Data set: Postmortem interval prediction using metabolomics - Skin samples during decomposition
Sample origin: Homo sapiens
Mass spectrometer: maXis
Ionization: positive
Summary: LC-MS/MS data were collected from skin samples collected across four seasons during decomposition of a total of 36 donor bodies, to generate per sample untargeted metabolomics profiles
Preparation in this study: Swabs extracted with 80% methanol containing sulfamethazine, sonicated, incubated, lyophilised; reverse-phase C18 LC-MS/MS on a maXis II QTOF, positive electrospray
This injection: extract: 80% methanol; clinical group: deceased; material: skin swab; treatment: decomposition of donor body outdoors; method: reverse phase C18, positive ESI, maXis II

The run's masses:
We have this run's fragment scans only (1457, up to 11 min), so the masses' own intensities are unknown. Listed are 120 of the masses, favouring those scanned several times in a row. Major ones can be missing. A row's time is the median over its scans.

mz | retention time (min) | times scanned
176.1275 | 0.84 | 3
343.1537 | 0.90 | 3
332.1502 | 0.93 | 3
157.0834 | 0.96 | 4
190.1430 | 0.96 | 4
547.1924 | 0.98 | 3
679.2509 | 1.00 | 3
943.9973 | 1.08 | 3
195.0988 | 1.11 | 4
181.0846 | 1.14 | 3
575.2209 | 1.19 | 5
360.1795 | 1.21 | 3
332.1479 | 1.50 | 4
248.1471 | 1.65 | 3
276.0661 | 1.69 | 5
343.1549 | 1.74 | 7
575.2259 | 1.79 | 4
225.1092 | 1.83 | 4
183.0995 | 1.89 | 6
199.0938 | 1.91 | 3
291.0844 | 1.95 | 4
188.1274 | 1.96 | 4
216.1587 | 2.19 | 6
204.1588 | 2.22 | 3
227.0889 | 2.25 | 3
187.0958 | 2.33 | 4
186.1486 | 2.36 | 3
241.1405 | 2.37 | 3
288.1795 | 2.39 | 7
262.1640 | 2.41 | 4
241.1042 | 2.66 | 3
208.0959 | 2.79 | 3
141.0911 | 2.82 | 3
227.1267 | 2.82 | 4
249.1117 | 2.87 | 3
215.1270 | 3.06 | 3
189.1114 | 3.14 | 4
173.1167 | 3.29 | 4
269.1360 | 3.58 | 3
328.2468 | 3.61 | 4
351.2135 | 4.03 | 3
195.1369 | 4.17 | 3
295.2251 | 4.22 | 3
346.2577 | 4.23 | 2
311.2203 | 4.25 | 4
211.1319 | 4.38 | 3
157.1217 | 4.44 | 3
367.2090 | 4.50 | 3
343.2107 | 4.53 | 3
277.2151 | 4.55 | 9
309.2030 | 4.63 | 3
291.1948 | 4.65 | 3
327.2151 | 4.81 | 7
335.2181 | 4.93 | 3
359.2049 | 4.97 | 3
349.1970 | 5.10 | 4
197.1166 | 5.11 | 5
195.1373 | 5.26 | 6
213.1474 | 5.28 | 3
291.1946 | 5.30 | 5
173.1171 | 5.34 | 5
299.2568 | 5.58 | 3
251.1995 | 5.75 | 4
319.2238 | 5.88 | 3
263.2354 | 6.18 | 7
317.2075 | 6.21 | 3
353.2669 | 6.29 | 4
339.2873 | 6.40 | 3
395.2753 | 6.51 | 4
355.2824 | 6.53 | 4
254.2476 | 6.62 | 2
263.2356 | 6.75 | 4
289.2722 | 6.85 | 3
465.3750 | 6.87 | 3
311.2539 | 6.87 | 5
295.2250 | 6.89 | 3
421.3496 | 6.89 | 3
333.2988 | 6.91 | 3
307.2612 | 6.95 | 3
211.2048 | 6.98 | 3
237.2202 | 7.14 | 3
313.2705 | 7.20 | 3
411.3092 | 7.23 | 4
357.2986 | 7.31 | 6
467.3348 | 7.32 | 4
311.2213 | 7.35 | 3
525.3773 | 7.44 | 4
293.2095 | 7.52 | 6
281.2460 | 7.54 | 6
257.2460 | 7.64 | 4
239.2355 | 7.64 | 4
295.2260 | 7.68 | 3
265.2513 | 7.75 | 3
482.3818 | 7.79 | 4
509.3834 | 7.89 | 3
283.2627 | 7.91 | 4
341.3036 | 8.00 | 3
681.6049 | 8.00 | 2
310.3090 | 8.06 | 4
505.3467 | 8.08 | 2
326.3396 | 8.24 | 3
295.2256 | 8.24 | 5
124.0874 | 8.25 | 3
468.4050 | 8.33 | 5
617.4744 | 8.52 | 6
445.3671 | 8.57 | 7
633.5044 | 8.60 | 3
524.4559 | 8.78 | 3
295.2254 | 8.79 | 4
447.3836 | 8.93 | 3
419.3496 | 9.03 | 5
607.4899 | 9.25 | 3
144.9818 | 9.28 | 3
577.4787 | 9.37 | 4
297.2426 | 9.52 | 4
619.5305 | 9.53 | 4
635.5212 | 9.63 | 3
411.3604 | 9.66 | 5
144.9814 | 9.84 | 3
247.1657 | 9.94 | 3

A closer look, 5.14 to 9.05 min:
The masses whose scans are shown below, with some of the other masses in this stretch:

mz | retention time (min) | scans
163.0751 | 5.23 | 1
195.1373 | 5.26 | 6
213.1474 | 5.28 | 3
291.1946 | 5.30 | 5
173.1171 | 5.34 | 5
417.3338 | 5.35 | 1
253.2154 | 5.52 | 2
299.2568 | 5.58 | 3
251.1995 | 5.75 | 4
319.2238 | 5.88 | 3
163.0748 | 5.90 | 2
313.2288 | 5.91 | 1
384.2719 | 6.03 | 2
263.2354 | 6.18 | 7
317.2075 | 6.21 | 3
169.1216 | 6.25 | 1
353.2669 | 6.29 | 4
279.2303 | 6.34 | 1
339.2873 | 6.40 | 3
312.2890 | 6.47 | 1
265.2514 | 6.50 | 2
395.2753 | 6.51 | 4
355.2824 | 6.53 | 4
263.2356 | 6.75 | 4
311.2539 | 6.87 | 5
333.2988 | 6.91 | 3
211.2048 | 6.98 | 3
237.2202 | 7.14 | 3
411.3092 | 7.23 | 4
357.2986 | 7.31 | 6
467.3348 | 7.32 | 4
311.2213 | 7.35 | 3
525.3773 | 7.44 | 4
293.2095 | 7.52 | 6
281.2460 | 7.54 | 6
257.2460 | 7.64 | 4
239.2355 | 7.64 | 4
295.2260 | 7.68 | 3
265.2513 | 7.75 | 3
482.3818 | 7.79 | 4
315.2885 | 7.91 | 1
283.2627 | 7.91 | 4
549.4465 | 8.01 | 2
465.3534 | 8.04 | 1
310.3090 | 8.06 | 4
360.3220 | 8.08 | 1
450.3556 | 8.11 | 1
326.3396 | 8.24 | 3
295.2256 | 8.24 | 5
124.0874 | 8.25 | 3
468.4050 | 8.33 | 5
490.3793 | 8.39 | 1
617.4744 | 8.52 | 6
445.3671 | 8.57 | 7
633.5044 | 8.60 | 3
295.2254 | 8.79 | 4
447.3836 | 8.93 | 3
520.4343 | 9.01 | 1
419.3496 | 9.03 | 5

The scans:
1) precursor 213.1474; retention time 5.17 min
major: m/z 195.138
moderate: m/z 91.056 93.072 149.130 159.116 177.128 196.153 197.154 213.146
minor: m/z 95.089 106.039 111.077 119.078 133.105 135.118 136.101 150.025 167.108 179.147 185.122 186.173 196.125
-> Composition C12H21O3+; not identified further.
Fragment ions:
- m/z 91.056 C7H7+
- m/z 93.072 C7H9+
- m/z 135.118 C10H15+ (loss of C2H6O3)
- m/z 159.116 C12H15+ (loss of 3 H2O)
- m/z 167.108 C10H15O2+ (loss of C2H6O)
- m/z 177.128 C12H17O+ (loss of 2 H2O)
- m/z 195.138 C12H19O2+ (loss of H2O)
- m/z 213.146 precursor

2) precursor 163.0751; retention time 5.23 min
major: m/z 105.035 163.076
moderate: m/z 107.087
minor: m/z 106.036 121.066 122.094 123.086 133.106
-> Ion C10H11O2+, likely [M+H]+ of C10H10O2; structure open.
Fragment ions:
- m/z 105.035 C7H5O+ (loss of C3H6O)
- m/z 107.087 C8H11+ (loss of C2O2)
- m/z 121.066 C8H9O+ (loss of C2H2O)
- m/z 163.076 precursor
Ranked candidates for C10H10O2 [M+H]+:
- Benzoylacetone, CC(=O)CC(=O)c1ccccc1, p=0.39
- Allyl benzoate, C=CCOC(=O)c1ccccc1, p=0.18
- 1-(7-methoxycyclohepta-1,3,4,6-tetraen-1-yl)ethanone, COC1=CC=C=CC=C1C(C)=O, p=0.08
- other, p=0.35

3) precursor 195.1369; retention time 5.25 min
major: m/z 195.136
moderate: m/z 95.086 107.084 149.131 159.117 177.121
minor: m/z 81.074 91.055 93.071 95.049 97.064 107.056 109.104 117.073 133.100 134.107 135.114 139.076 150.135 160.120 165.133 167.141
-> Composition C12H19O2+; not identified further. Class: Lactones.
Fragment ions:
- m/z 91.055 C7H7+
- m/z 93.071 C7H9+
- m/z 95.049 C6H7O+
- m/z 95.086 C7H11+
- m/z 97.064 C6H9O+ (loss of C6H10O)
- m/z 107.084 C8H11+ (loss of C4H8O2)
- m/z 133.100 C10H13+ (loss of C2H6O2)
- m/z 139.076 C8H11O2+ (loss of C4H8)
- m/z 149.131 C11H17+ (loss of CH2O2)
- m/z 159.117 C12H15+ (loss of 2 H2O)
- m/z 195.136 precursor
Ranked candidates for C12H18O2 [M+H]+:
- 5-[(2Z,5Z)-octa-2,5-dienyl]oxolan-2-one, CCC=CCC=CCC1CCC(=O)O1, p=0.04
- 8-oxatricyclo[5.3.3.01,7]tridecan-9-one, O=C1CC23CCCCCC2(CCC3)O1, p=0.03
- CC1(C)C2CCC(C2)C12CCC(=O)O2, p=0.03
- other, p=0.90

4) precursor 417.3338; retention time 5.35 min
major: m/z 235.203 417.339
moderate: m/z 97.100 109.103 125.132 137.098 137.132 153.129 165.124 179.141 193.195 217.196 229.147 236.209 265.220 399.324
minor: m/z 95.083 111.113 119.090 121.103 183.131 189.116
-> Tentative composition C27H45O3+.

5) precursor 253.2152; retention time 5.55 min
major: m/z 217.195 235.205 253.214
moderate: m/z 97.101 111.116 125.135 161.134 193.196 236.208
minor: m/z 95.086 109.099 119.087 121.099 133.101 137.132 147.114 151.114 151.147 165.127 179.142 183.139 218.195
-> Composition C16H29O2+; not identified further.
Fragment ions:
- m/z 95.086 C7H11+
- m/z 97.101 C7H13+
- m/z 111.116 C8H15+
- m/z 119.087 C9H11+
- m/z 133.101 C10H13+
- m/z 137.132 C10H17+
- m/z 151.147 C11H19+
- m/z 165.127 C11H17O+ (loss of C5H12O)
- m/z 179.142 C12H19O+ (loss of C4H10O)
- m/z 183.139 C11H19O2+ (loss of C5H10)
- m/z 193.196 C14H25+ (loss of C2H4O2)
- m/z 217.195 C16H25+ (loss of 2 H2O)
- m/z 235.205 C16H27O+ (loss of H2O)
- m/z 253.214 precursor

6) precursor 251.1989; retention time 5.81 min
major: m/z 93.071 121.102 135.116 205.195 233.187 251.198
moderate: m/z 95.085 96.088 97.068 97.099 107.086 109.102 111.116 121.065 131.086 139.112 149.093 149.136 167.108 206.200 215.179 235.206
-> Composition C16H27O2+; not identified further.
Fragment ions:
- m/z 93.071 C7H9+
- m/z 95.085 C7H11+
- m/z 97.099 C7H13+
- m/z 107.086 C8H11+
- m/z 109.102 C8H13+
- m/z 111.116 C8H15+
- m/z 121.065 C8H9O+
- m/z 121.102 C9H13+
- m/z 131.086 C10H11+
- m/z 135.116 C10H15+
- m/z 139.112 C9H15O+
- m/z 167.108 C10H15O2+ (loss of C6H12)
- m/z 205.195 C15H25+ (loss of CH2O2)
- m/z 215.179 C16H23+ (loss of 2 H2O)
- m/z 251.198 precursor

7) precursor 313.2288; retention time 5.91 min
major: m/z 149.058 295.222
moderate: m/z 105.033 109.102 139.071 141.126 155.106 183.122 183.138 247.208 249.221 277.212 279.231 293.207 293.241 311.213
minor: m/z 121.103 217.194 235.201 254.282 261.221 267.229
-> Mass differences fit H2O to 295.222. Low-mass fragments fit 121.103 C9H13+, 109.102 C8H13+.

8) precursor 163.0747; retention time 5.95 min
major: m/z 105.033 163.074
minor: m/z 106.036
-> Composition C10H11O2+; not identified further.
Fragment ions:
- m/z 105.033 C7H5O+ (loss of C3H6O)
- m/z 163.074 precursor
Ranked candidates:
- Allyl benzoate, C=CCOC(=O)c1ccccc1 as [M+H]+, p=0.38
- Benzoylacetone, CC(=O)CC(=O)c1ccccc1 as [M+H]+, p=0.11
- 3-hydroxypropyl benzoate, O=C(OCCCO)c1ccccc1 as [M+H-H2O]+, p=0.06
- other, p=0.45

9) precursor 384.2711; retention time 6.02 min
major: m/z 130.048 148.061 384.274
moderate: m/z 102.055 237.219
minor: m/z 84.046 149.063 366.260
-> C21H37NO5, seen as [M+H]+: FA 16:1 amide of glutamic acid. Belongs to N-acyl amide.
Fragment ions:
- m/z 84.046 C4H6NO+
- m/z 102.055 C4H8NO2+
- m/z 130.048 C5H8NO3+
- m/z 148.061 C5H10NO4+
- m/z 366.260 C21H36NO4+ (loss of H2O)
- m/z 384.274 precursor

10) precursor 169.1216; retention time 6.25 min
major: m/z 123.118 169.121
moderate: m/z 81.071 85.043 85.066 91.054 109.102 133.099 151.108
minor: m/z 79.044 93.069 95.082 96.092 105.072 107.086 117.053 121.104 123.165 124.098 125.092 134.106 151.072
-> Composition C10H17O2+; not identified further.
Fragment ions:
- m/z 81.071 C6H9+ (loss of C4H8O2)
- m/z 85.066 C5H9O+ (loss of C5H8O)
- m/z 91.054 C7H7+
- m/z 93.069 C7H9+ (loss of C3H8O2)
- m/z 107.086 C8H11+ (loss of C2H6O2)
- m/z 109.102 C8H13+ (loss of C2H4O2)
- m/z 123.118 C9H15+ (loss of CH2O2)
- m/z 169.121 precursor
Ranked candidates for C10H16O2 [M+H]+:
- jasmolactone, CC=CCCC1CCCC(=O)O1, p=0.13
- 3,6-dimethyl-octahydro-1-benzofuran-2-one, CC1CCC2C(C1)OC(=O)C2C, p=0.07
- Iridomyrmecin, CC1CCC2C(C)C(=O)OCC12, p=0.06
- other, p=0.74

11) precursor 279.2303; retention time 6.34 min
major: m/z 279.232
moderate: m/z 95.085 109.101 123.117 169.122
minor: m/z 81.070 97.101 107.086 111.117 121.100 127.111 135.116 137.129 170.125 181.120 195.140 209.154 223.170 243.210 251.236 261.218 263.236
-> Composition C18H31O2+; not identified further.
Fragment ions:
- m/z 81.070 C6H9+
- m/z 95.085 C7H11+
- m/z 97.101 C7H13+
- m/z 107.086 C8H11+
- m/z 109.101 C8H13+
- m/z 111.117 C8H15+
- m/z 121.100 C9H13+
- m/z 123.117 C9H15+
- m/z 127.111 C8H15O+
- m/z 135.116 C10H15+
- m/z 169.122 C10H17O2+
- m/z 195.140 C12H19O2+ (loss of C6H12)
- m/z 209.154 C13H21O2+ (loss of C5H10)
- m/z 223.170 C14H23O2+ (loss of C4H8)
- m/z 243.210 C18H27+ (loss of 2 H2O)
- m/z 251.236 C17H31O+ (loss of CO)
- m/z 279.232 precursor

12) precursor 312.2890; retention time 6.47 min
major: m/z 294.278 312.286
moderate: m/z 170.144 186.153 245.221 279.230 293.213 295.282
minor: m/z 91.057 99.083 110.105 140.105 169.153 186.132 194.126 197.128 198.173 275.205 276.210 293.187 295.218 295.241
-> Composition C19H38NO2+; not identified further.
Fragment ions:
- m/z 294.278 C19H36NO+ (loss of H2O)
- m/z 312.286 precursor

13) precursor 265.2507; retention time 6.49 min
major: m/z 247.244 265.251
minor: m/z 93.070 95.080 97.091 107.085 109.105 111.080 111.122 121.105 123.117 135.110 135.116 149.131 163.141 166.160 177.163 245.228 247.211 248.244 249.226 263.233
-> Composition C18H33O+; not identified further.
Fragment ions:
- m/z 93.070 C7H9+
- m/z 107.085 C8H11+
- m/z 111.080 C7H11O+
- m/z 123.117 C9H15+
- m/z 135.116 C10H15+
- m/z 149.131 C11H17+
- m/z 177.163 C13H21+ (loss of C5H12O)
- m/z 247.244 C18H31+ (loss of H2O)
- m/z 265.251 precursor

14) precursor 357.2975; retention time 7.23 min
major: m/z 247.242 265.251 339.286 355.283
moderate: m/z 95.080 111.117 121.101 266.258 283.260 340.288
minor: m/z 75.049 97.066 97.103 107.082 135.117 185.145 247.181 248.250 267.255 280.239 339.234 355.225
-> Ion C21H41O4+, likely [M+H]+ of C21H40O4; structure open. Class: Glycerolipids.
Fragment ions:
- m/z 97.066 C6H9O+
- m/z 97.103 C7H13+
- m/z 111.117 C8H15+
- m/z 121.101 C9H13+
- m/z 135.117 C10H15+
- m/z 247.242 C18H31+
- m/z 265.251 C18H33O+ (loss of C3H8O3)
- m/z 283.260 C18H35O2+ (loss of C3H6O2)
- m/z 339.286 C21H39O3+ (loss of H2O)

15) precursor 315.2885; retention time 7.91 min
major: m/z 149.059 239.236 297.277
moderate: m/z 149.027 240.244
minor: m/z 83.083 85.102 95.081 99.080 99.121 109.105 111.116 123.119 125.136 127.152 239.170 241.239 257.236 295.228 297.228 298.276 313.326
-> Ion C19H39O3+, likely [M+H]+ of C19H38O3; structure open. Class: Fatty Acyls.
Fragment ions:
- m/z 85.102 C6H13+
- m/z 99.080 C6H11O+
- m/z 111.116 C8H15+
- m/z 239.236 C16H31O+ (loss of C3H8O2)
- m/z 297.277 C19H37O2+ (loss of H2O)
Ranked candidates for C19H38O3 [M+H]+:
- 3-hydroxypropyl hexadecanoate, CCCCCCCCCCCCCCCC(=O)OCCCO, p=0.17
- 2-hydroxypropyl hexadecanoate, CCCCCCCCCCCCCCCC(=O)OCC(C)O, p=0.05
- other, p=0.78

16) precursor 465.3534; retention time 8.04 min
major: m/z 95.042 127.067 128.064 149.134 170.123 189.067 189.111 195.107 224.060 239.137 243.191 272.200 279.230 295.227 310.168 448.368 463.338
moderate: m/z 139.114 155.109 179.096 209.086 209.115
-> Low-mass fragments fit 149.134 C11H17+.

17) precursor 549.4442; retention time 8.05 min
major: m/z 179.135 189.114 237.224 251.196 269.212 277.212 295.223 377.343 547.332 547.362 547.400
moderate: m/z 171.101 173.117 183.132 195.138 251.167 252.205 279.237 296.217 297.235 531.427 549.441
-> Unknown.

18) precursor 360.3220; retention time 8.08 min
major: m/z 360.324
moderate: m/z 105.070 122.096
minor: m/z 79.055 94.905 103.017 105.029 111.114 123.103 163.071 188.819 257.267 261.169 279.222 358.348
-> Ion C24H42NO+, likely [M+H]+ of C24H41NO; structure open. Class: Fatty Acyls.
Fragment ions:
- m/z 79.055 C6H7+
- m/z 105.070 C8H9+
- m/z 122.096 C8H12N+
- m/z 360.324 precursor

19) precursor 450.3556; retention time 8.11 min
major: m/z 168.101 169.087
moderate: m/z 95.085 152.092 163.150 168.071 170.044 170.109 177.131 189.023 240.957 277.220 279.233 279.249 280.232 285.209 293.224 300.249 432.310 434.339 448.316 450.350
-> Tentative composition C27H48NO4+.
Fragment ions:
- m/z 95.085 C7H11+
- m/z 152.092 C5H14NO4+
- m/z 168.101 C9H14NO2+
- m/z 169.087 C9H13O3+
- m/z 170.044 C7H8NO4+
- m/z 279.233 C18H31O2+
- m/z 285.209 C16H29O4+

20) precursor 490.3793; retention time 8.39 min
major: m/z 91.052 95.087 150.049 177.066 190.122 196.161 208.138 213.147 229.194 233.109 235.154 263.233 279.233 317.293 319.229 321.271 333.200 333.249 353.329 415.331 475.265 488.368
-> Low-mass fragments fit 95.087 C7H11+.

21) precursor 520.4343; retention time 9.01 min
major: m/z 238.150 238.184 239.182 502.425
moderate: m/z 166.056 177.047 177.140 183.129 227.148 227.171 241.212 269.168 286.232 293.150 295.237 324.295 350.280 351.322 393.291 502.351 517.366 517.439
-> Tentative composition C30H59NNaO4+. This ion alone may not settle the call.

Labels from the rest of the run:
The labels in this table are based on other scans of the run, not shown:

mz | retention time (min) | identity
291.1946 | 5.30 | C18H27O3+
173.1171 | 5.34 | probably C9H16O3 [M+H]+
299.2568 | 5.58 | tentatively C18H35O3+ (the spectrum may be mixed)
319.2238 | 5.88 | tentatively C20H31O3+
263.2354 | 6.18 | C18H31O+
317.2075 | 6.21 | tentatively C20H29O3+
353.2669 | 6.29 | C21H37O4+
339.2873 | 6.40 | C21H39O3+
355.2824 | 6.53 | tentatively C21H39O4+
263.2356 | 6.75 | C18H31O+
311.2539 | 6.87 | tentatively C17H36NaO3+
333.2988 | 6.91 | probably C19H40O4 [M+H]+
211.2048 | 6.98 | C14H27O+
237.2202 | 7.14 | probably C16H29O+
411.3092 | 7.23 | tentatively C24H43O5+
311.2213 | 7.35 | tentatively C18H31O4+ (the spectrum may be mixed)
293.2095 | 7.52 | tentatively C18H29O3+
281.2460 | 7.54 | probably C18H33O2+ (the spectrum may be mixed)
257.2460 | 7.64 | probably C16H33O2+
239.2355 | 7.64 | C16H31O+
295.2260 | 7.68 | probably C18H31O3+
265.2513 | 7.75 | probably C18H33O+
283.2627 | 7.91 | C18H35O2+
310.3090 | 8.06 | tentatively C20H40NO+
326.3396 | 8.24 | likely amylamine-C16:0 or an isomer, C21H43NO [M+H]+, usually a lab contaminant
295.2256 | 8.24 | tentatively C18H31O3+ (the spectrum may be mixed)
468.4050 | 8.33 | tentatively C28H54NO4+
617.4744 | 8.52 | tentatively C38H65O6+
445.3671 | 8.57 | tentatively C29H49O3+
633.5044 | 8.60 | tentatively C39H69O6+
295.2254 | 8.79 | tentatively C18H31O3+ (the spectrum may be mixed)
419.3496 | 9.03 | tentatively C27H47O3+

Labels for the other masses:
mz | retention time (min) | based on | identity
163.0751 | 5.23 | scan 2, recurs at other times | probably C10H10O2 [M+H]+ (perhaps background, or a peak's tail)
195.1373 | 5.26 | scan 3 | C12H19O2+
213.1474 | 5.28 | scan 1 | C12H21O3+
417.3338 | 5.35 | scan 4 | tentatively C27H45O3+
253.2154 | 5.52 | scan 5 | C16H29O2+
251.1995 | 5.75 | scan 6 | C16H27O2+
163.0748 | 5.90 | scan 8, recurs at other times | C10H11O2+ (perhaps background, or a peak's tail)
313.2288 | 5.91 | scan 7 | no label
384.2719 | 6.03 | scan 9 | putatively FA 16:1 amide of glutamic acid, C21H37NO5 [M+H]+
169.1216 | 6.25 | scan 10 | C10H17O2+
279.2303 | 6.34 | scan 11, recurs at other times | C18H31O2+ (perhaps background, or a peak's tail)
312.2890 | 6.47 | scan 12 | C19H38NO2+
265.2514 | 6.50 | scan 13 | C18H33O+
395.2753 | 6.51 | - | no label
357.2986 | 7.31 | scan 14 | probably C21H40O4 [M+H]+
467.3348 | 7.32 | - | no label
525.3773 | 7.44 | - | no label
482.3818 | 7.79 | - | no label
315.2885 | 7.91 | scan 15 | probably C19H38O3 [M+H]+
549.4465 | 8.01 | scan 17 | no label
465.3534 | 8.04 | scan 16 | no label
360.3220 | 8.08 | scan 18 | probably C24H41NO [M+H]+
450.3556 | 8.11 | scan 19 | tentatively C27H48NO4+
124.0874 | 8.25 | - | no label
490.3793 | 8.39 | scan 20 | no label
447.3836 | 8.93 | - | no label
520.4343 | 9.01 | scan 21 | tentatively C30H59NNaO4+